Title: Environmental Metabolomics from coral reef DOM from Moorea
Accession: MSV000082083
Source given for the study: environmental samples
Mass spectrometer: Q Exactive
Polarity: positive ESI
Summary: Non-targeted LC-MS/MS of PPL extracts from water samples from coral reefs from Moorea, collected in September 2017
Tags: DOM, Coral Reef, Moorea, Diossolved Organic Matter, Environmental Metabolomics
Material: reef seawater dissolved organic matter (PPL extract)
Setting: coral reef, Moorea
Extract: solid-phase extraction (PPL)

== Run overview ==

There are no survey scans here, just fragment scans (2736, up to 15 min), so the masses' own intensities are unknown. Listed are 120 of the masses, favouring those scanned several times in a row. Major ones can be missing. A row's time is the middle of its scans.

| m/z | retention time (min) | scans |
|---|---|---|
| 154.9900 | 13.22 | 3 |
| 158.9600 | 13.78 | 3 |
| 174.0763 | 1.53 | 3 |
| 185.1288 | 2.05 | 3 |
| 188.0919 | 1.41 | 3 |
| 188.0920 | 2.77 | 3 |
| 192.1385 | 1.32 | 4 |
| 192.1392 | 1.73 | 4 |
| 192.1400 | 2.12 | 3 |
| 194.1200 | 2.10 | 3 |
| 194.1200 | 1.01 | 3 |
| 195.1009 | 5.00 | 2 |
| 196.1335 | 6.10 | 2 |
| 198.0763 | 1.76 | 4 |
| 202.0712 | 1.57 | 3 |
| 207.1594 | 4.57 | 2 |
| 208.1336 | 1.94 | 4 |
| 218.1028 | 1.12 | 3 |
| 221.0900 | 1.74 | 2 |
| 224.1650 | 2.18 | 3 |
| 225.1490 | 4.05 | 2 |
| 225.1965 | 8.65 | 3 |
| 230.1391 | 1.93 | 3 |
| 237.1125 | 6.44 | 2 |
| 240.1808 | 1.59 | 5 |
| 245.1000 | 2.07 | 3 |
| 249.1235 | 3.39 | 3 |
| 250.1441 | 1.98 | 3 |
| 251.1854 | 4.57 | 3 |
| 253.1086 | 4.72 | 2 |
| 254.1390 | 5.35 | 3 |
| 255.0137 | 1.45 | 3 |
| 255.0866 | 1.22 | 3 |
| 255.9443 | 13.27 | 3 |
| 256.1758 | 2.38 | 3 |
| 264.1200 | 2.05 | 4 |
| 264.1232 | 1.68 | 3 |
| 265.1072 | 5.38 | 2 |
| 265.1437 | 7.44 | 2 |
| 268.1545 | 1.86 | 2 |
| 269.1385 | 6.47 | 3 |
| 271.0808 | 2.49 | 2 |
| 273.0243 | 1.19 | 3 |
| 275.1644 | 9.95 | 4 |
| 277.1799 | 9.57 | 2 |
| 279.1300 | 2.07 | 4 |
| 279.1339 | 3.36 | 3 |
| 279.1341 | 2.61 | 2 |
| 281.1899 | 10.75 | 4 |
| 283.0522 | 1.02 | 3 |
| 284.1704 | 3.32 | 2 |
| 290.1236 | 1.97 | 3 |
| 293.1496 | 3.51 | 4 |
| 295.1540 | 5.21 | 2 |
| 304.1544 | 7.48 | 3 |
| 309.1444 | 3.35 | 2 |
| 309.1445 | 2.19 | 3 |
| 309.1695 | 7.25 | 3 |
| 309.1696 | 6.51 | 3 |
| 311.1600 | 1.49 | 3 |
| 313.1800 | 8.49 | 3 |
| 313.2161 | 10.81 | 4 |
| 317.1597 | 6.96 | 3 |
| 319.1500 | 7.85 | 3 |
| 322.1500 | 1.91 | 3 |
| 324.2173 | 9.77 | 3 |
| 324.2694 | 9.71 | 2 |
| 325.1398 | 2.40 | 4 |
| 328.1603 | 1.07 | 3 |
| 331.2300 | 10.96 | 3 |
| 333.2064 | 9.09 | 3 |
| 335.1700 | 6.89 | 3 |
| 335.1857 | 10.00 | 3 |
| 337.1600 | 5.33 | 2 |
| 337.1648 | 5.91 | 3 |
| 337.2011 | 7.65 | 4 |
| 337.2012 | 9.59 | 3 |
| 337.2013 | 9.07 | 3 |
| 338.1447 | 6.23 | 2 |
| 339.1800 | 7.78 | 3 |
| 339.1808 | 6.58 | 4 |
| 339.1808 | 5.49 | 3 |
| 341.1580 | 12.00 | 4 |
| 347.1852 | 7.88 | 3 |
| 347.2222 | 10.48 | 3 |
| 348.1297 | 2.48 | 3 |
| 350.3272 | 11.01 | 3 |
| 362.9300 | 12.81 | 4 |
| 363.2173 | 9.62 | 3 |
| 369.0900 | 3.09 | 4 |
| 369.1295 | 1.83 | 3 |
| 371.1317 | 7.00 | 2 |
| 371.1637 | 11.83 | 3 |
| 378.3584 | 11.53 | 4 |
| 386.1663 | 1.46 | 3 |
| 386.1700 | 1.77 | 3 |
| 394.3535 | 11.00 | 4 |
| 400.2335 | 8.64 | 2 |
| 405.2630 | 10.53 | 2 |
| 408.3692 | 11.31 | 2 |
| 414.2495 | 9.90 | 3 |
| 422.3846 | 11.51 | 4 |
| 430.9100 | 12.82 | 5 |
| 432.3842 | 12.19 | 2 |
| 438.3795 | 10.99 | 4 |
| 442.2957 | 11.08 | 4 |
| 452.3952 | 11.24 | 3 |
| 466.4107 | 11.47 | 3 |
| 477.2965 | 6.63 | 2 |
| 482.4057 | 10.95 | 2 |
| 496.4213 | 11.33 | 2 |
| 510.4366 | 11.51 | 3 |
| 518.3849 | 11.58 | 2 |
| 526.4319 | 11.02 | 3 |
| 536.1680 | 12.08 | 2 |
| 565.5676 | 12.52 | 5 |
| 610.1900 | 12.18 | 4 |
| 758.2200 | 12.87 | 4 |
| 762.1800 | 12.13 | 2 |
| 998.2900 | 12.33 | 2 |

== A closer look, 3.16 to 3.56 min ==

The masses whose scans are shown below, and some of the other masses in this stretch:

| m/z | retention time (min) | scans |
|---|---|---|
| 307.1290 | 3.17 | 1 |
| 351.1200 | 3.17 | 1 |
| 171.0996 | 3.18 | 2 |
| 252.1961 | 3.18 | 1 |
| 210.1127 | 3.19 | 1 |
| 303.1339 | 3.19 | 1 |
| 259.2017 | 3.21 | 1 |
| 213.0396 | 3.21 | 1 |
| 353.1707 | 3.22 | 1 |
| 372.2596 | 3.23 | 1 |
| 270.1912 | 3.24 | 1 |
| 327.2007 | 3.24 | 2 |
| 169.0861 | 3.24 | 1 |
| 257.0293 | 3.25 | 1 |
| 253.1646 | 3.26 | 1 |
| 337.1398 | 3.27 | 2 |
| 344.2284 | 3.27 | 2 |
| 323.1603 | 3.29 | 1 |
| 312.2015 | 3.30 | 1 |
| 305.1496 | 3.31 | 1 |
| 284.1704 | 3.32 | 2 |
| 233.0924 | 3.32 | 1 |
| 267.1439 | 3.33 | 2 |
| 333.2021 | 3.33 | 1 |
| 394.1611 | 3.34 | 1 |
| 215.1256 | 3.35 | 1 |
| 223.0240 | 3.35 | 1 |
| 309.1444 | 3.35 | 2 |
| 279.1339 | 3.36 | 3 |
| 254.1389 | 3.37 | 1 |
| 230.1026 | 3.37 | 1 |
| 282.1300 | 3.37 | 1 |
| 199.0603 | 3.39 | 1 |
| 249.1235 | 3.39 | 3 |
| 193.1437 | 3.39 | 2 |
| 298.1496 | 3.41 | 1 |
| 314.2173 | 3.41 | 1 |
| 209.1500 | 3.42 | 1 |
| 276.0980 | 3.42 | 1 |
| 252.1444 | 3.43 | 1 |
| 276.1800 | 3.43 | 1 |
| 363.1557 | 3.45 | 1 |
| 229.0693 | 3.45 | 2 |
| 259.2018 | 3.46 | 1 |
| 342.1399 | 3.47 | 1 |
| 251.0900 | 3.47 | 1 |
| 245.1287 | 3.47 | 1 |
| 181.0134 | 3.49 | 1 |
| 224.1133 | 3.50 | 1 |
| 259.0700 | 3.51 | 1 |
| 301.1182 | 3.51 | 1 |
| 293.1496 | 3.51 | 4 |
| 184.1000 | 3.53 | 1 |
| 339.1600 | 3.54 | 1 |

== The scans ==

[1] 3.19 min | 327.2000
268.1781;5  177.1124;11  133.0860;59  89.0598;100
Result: C14H30O8, seen as [M+H]+; assigned to heptaethylene glycol, OCCOCCOCCOCCOCCOCCOCCO. Likely class: Organooxygen compounds.
Ranked candidates for C14H30O8 [M+H]+: heptaethylene glycol, OCCOCCOCCOCCOCCOCCOCCO (98%) | other (2%)
Assigned peaks: 177.1124: C8H17O4+ (*CCOCCOCCOCCO) | 133.0860: C6H13O3+ (*CCOCCOCCO) | 89.0598: C4H9O2+ (*CCOCCO)

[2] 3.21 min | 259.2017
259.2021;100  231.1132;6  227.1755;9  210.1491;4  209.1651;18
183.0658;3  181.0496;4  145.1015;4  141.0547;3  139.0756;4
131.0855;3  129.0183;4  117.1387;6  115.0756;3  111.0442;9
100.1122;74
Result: Likely formula C13H26N2O3 ([M+H]+, ion C13H27N2O3+). Likely class: Fatty Acyls.
Ranked candidates for C13H26N2O3 [M+H]+: methyl 6-(6-aminohexylamino)-6-oxohexanoate, COC(=O)CCCCC(=O)NCCCCCCN (45%) | 7-(6-aminohexylamino)-7-oxoheptanoic acid, NCCCCCCNC(=O)CCCCCC(=O)O (18%) | other (37%)
Assigned peaks: 259.2021: precursor | 227.1755: C12H23N2O2+ | 210.1491: C12H20NO2+ | 209.1651: C12H21N2O+ | 141.0547: C7H9O3+ | 139.0756: C8H11O2+ | 117.1387: C6H17N2+ | 115.0756: C6H11O2+ | 111.0442: C6H7O2+ | 100.1122: C6H14N+

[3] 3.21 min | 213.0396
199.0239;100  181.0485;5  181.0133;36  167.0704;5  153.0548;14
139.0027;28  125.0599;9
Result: Likely formula C9H8O6 ([M+H]+, ion C9H9O6+).
Ranked candidates for C9H8O6 [M+H]+: dimethyl 4-oxopyran-3,5-dicarboxylate, COC(=O)c1cocc(C(=O)OC)c1=O (24%) | dimethyl 6-oxopyran-3,4-dicarboxylate, COC(=O)c1coc(=O)cc1C(=O)OC (5%) | other (71%)
Assigned peaks: 199.0239: C8H7O6+ | 181.0133: C8H5O5+ | 125.0599: C7H9O2+

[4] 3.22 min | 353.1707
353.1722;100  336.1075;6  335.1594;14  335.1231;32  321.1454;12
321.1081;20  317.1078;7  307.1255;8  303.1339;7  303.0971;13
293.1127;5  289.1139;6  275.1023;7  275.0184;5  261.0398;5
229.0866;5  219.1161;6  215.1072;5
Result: Losses from the precursor: H2O to 335.1594, CH4O to 321.1454. Formula: undetermined. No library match.

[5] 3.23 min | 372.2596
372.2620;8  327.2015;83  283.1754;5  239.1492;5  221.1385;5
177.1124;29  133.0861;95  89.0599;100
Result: Likely formula C16H34O8 ([M+NH4]+, ion C16H38NO8+). Likely class: Organooxygen compounds.
Ranked candidates for C16H34O8 [M+NH4]+: CCOCCOCCOCCOCCOCCOCCOCCO (20%) | other (80%)
Assigned peaks: 372.2620: precursor | 327.2015: C14H31O8+ | 283.1754: C12H27O7+ | 239.1492: C10H23O6+ | 177.1124: C8H17O4+ | 133.0861: C6H13O3+ | 89.0599: C4H9O2+

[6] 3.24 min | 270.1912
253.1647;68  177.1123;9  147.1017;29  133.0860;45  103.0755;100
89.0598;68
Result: C11H24O6, seen as [M+NH4]+; assigned to 2,5,8,11,14-Pentaoxahexadecan-16-ol, COCCOCCOCCOCCOCCO. Likely class: Organooxygen compounds.
Ranked candidates for C11H24O6 [M+NH4]+: 2,5,8,11,14-Pentaoxahexadecan-16-ol, COCCOCCOCCOCCOCCO (95%) | other (5%)
Assigned peaks: 253.1647: C11H25O6+ | 177.1123: C8H17O4+ | 147.1017: C7H15O3+ (*CCOCCOCCOC) | 133.0860: C6H13O3+ | 103.0755: C5H11O2+ (*CCOCCOC) | 89.0598: C4H9O2+

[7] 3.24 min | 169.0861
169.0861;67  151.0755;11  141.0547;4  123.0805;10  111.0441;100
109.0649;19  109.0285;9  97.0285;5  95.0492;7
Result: Likely formula C9H12O3 ([M+H]+, ion C9H13O3+).
Assigned peaks: 169.0861: precursor | 151.0755: C9H11O2+ | 141.0547: C7H9O3+ | 123.0805: C8H11O+ | 111.0441: C6H7O2+ | 109.0649: C7H9O+ | 109.0285: C6H5O2+ | 97.0285: C5H5O2+ | 95.0492: C6H7O+

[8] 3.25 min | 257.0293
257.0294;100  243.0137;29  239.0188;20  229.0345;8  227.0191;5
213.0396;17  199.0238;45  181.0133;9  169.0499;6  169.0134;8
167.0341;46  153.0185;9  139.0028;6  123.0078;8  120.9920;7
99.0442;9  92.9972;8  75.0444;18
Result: Ion formula C10H9O8+; adduct and structure open.
Assigned peaks: 257.0294: precursor | 243.0137: C9H7O8+ | 239.0188: C10H7O7+ | 229.0345: C9H9O7+ | 227.0191: C9H7O7+ | 213.0396: C9H9O6+ | 199.0238: C8H7O6+ | 181.0133: C8H5O5+ | 169.0499: C8H9O4+ | 169.0134: C7H5O5+ | 167.0341: C8H7O4+ | 153.0185: C7H5O4+

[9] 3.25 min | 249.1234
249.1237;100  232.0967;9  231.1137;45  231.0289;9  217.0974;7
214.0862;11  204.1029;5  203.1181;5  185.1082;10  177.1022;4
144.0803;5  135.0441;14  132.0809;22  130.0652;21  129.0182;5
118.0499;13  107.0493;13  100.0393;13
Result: Likely formula C13H16N2O3 ([M+H]+, ion C13H17N2O3+).
Assigned peaks: 249.1237: precursor | 232.0967: C13H14NO3+ | 231.1137: C13H15N2O2+ | 217.0974: C12H13N2O2+ | 214.0862: C13H12NO2+ | 204.1029: C12H14NO2+ | 203.1181: C12H15N2O+ | 185.1082: C12H13N2+ | 177.1022: C10H13N2O+ | 144.0803: C10H10N+ | 135.0441: C8H7O2+ | 132.0809: C9H10N+ | 130.0652: C9H8N+ | 118.0499: C4H8NO3+ | 107.0493: C7H7O+ | 100.0393: C4H6NO2+

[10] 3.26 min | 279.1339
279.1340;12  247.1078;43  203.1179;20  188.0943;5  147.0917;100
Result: Tentatively alpha-ribazole, Cc1cc2ncn(C3OC(CO)C(O)C3O)c2cc1C (C14H18N2O4, [M+H]+). Likely class: Nucleoside and nucleotide analogues.
Ranked candidates for C14H18N2O4 [M+H]+: alpha-ribazole, Cc1cc2ncn(C3OC(CO)C(O)C3O)c2cc1C (69%) | other (31%)
Assigned peaks: 279.1340: precursor | 247.1078: C13H15N2O3+ | 203.1179: C12H15N2O+ | 147.0917: C9H11N2+

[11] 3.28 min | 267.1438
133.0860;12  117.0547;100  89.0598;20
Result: Likely formula C11H22O7 ([M+H]+, ion C11H23O7+). Likely class: Carboxylic acids and derivatives.
Ranked candidates for C11H22O7 [M+H]+: COC(=O)COCCOCCOCCOCCO (37%) | other (63%)
Assigned peaks: 133.0860: C6H13O3+ | 117.0547: C5H9O3+ | 89.0598: C4H9O2+

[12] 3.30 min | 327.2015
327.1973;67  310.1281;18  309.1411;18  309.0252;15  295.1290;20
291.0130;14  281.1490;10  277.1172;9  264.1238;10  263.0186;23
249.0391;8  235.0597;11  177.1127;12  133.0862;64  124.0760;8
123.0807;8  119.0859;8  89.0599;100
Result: By mass alone: 133.0862 C6H13O3+, 124.0760 C7H10NO+, 123.0807 C8H11O+, 119.0859 C9H11+, 89.0599 C4H9O2+. Often a marker: 133.0862 (polyethylene glycol unit), 89.0599 (polyethylene glycol unit); isomers are possible. Tentative formulas, best first: C14H31O8+, score 0.09. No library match.

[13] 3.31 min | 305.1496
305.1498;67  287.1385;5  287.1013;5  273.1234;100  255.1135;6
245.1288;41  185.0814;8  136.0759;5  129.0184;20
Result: Best ion formula, uncertain: C16H21N2O4+. This scan alone may not settle the call.
Assigned peaks: 305.1498: precursor | 287.1385: C16H19N2O3+ | 273.1234: C15H17N2O3+ | 255.1135: C15H15N2O2+ | 245.1288: C14H17N2O2+ | 185.0814: C9H13O4+ | 136.0759: C8H10NO+ | 129.0184: C5H5O4+

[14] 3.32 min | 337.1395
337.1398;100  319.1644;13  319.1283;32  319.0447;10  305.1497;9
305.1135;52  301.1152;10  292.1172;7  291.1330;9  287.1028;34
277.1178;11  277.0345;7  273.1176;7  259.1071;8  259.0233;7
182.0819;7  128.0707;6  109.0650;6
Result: Ion formula C16H21N2O6+; adduct and structure open.
Assigned peaks: 337.1398: precursor | 319.1283: C16H19N2O5+ | 305.1135: C15H17N2O5+ | 287.1028: C15H15N2O4+ | 277.1178: C14H17N2O4+ | 259.1071: C14H15N2O3+ | 182.0819: C9H12NO3+ | 128.0707: C6H10NO2+ | 109.0650: C7H9O+

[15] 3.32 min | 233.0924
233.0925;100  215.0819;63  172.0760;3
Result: Likely formula C12H12N2O3 ([M+H]+, ion C12H13N2O3+).
Ranked candidates for C12H12N2O3 [M+H]+: nalidixic acid, CCn1cc(C(=O)O)c(=O)c2ccc(C)nc21 (25%) | COc1ccc2nc3n(c(=O)c2c1)CCC3O (7%) | other (68%)
Assigned peaks: 233.0925: precursor | 215.0819: C12H11N2O2+ | 172.0760: C11H10NO+

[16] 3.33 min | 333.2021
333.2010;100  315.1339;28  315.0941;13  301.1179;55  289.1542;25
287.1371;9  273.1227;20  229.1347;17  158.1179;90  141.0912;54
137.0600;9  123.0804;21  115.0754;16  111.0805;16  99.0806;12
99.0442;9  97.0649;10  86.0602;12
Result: By mass alone: 158.1179 C8H16NO2+, 141.0912 C8H13O2+, 137.0600 C8H9O2+, 123.0804 C8H11O+, 115.0754 C6H11O2+, 111.0805 C7H11O+, 99.0806 C6H11O+, 99.0442 C5H7O2+, 97.0649 C6H9O+, 86.0602 C4H8NO+. Formula: undetermined. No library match.

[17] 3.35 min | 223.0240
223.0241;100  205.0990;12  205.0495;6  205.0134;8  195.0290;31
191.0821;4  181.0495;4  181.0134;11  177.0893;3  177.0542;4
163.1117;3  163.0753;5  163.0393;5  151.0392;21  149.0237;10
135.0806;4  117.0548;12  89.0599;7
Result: Likely formula C10H6O6 ([M+H]+, ion C10H7O6+).
Assigned peaks: 223.0241: precursor | 195.0290: C9H7O5+ | 181.0134: C8H5O5+ | 151.0392: C8H7O3+ | 149.0237: C8H5O3+

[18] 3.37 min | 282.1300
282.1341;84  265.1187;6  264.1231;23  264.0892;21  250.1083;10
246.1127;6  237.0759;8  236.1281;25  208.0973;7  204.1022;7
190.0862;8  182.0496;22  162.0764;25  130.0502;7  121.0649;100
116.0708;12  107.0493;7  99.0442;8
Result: Tentative formulas, best first: C9H20N3O7+, score 0.60. If right, neutral C9H19N3O7, [M+H]+. Under C9H20N3O7+: assigned product ions: 162.0764 C6H12NO4+, 130.0502 C5H8NO3+, 121.0649 C8H9O+, 116.0708 C5H10NO2+, 107.0493 C7H7O+, 99.0442 C5H7O2+. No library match.

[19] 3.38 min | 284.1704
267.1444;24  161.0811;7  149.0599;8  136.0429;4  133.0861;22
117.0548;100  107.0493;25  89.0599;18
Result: Elutes with scan 11, and the two masses fit one molecule, C11H22O7, as [M+H]+ there and [M+NH4]+ here. Tentatively COC(=O)COCCOCCOCCOCCO (C11H22O7, [M+NH4]+).
Ranked candidates for C11H22O7 [M+NH4]+: COC(=O)COCCOCCOCCOCCO (67%) | other (33%)
Assigned peaks: 267.1444: C11H23O7+ | 149.0599: C9H9O2+ | 133.0861: C6H13O3+ | 117.0548: C5H9O3+ | 107.0493: C7H7O+ | 89.0599: C4H9O2+

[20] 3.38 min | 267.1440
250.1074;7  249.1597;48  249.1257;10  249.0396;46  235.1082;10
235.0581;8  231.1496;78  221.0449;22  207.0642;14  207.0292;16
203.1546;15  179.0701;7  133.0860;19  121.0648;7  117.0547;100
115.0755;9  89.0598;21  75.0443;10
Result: Comes out with scan 19, and together they fit one molecule, C11H22O7, as [M+NH4]+ there and [M+H]+ here. That would make the ion C11H23O7+.

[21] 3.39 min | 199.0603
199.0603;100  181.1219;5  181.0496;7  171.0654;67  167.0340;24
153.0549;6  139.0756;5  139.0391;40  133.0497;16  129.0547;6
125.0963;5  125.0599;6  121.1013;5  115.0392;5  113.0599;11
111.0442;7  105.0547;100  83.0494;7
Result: Ion formula C9H11O5+; adduct and structure open.
Assigned peaks: 199.0603: precursor | 181.0496: C9H9O4+ | 171.0654: C8H11O4+ | 167.0340: C8H7O4+ | 153.0549: C8H9O3+ | 139.0391: C7H7O3+ | 133.0497: C5H9O4+ | 129.0547: C6H9O3+ | 125.0599: C7H9O2+ | 115.0392: C5H7O3+ | 113.0599: C6H9O2+ | 111.0442: C6H7O2+ | 83.0494: C5H7O+

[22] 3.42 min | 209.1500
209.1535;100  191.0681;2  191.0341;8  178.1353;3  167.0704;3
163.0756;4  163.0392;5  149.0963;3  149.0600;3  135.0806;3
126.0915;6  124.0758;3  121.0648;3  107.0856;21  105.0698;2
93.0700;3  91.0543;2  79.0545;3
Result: Formula: undetermined. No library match.

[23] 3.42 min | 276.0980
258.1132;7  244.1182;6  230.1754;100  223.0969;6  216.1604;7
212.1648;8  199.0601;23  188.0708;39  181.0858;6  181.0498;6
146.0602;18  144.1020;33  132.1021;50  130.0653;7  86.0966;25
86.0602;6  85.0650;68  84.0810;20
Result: By mass alone: 144.1020 C7H14NO2+, 132.1021 C6H14NO2+, 130.0653 C9H8N+, 86.0966 C5H12N+, 86.0602 C4H8NO+, 85.0650 C5H9O+, 84.0810 C5H10N+. Often a marker: 86.0966 (leucine or isoleucine immonium), 84.0810 (lysine or pipecolate immonium); isomers are possible. Formula: undetermined. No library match.

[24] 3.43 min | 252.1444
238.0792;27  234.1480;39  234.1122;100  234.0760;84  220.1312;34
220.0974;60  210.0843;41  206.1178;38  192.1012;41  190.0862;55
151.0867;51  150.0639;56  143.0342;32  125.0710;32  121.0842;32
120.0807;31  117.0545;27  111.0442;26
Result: Ion formula C10H22NO6+; adduct and structure open. This scan alone may not settle the call.

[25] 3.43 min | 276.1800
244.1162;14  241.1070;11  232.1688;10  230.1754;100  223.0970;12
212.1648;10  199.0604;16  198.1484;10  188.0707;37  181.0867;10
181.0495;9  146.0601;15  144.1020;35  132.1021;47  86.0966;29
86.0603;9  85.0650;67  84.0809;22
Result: Likely formula C13H25NO5 ([M+H]+, ion C13H26NO5+).
Assigned peaks: 230.1754: C12H24NO3+ | 212.1648: C12H22NO2+ | 198.1484: C11H20NO2+ | 181.0867: C10H13O3+ | 146.0601: C9H8NO+ | 144.1020: C7H14NO2+ | 132.1021: C6H14NO2+ | 86.0966: C5H12N+ | 86.0603: C4H8NO+ | 85.0650: C5H9O+ | 84.0809: C5H10N+

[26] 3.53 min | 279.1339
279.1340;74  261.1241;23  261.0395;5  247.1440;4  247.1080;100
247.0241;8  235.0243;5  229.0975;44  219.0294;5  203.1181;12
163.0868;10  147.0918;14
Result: Best ion formula, uncertain: C14H19N2O4+. This scan alone may not settle the call.
Assigned peaks: 279.1340: precursor | 261.1241: C14H17N2O3+ | 247.1080: C13H15N2O3+ | 229.0975: C13H13N2O2+ | 203.1181: C12H15N2O+ | 163.0868: C9H11N2O+ | 147.0918: C9H11N2+

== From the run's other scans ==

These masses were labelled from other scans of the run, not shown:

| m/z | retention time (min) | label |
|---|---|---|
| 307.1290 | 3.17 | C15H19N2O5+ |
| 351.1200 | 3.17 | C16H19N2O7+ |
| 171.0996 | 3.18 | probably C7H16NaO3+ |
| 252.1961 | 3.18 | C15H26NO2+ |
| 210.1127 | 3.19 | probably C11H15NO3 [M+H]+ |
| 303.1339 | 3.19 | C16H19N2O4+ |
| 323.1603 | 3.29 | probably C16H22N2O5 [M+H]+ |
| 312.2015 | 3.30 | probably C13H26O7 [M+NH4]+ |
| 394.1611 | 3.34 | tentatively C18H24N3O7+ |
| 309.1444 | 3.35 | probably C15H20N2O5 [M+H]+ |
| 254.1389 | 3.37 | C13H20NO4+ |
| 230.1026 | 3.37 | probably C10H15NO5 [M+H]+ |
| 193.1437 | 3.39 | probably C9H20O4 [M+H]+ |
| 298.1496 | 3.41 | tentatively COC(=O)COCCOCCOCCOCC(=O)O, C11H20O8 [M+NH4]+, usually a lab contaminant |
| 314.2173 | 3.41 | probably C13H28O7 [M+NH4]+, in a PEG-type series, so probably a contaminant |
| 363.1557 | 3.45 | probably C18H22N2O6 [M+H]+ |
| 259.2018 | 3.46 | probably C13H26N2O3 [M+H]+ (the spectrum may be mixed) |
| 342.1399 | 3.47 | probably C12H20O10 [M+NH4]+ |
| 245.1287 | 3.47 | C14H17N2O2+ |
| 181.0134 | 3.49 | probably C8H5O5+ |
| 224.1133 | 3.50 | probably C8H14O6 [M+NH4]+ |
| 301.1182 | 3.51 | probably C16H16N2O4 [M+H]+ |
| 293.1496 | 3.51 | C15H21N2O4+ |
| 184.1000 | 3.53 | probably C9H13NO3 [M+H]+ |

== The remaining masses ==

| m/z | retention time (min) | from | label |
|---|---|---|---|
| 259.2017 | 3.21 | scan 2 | probably C13H26N2O3 [M+H]+ |
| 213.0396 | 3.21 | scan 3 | probably C9H8O6 [M+H]+ |
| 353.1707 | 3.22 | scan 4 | not assigned |
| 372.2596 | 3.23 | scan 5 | probably C16H34O8 [M+NH4]+, in a PEG-type series, so probably a contaminant |
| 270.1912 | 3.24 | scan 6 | 2,5,8,11,14-Pentaoxahexadecan-16-ol, C11H24O6 [M+NH4]+, usually a lab contaminant |
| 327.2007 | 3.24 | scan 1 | heptaethylene glycol, C14H30O8 [M+H]+, usually a lab contaminant |
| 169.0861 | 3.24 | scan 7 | probably C9H12O3 [M+H]+ |
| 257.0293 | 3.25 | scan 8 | C10H9O8+ |
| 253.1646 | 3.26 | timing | probably [M+H]+ of the molecule that gives 270.1912 (2,5,8,11,14-Pentaoxahexadecan-16-ol), usually a lab contaminant |
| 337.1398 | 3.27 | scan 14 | C16H21N2O6+ |
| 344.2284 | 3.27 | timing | probably [M+NH4]+ of the molecule that gives 327.2007 (heptaethylene glycol), usually a lab contaminant |
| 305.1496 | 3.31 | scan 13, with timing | probably [M+H-H2O]+ of the molecule that gives 323.1603 (C16H22N2O5) |
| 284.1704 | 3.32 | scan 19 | tentatively COC(=O)COCCOCCOCCOCCO, C11H22O7 [M+NH4]+, usually a lab contaminant |
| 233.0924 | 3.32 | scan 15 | probably C12H12N2O3 [M+H]+ |
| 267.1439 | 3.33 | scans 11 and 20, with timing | probably [M+H]+ of the molecule that gives 284.1704 (tentatively COC(=O)COCCOCCOCCOCCO), usually a lab contaminant |
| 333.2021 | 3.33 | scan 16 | not assigned |
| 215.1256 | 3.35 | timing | probably [M+Na]+ of the molecule that gives 193.1437 (C9H20O4) |
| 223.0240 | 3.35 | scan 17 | probably C10H6O6 [M+H]+ |
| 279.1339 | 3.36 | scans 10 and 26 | tentatively alpha-ribazole, C14H18N2O4 [M+H]+ |
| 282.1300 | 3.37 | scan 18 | not assigned |
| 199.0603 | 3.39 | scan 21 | C9H11O5+ |
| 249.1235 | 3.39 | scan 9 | probably C13H16N2O3 [M+H]+ |
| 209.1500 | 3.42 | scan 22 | not assigned |
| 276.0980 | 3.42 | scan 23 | not assigned |
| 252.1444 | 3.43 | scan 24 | probably C10H22NO6+ |
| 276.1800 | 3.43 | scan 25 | probably C13H25NO5 [M+H]+ |
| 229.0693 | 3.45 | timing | probably [M+Na]+ of the molecule that gives 224.1133 (C8H14O6) |
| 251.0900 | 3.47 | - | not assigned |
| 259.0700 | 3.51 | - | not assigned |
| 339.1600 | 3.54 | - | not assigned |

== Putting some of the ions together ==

- At 3.24 min, 2 masses probably come from one molecule, 2,5,8,11,14-Pentaoxahexadecan-16-ol (C11H24O6), usually a lab contaminant: 270.1912 [M+NH4]+ and 253.1646 [M+H]+.
- At 3.24 min, 2 masses probably come from one molecule, heptaethylene glycol (C14H30O8), usually a lab contaminant: 327.2007 [M+H]+ and 344.2284 [M+NH4]+.
- At 3.29 min, 2 masses probably come from one molecule, C16H22N2O5: 323.1603 [M+H]+ and 305.1496 [M+H-H2O]+.
- At 3.32 min, 2 masses probably come from one molecule, tentatively COC(=O)COCCOCCOCCOCCO (C11H22O7), usually a lab contaminant: 284.1704 [M+NH4]+ and 267.1439 [M+H]+.
- At 3.39 min, 2 masses probably come from one molecule, C9H20O4: 193.1437 [M+H]+ and 215.1256 [M+Na]+.
- At 3.50 min, 2 masses probably come from one molecule, C8H14O6: 224.1133 [M+NH4]+ and 229.0693 [M+Na]+.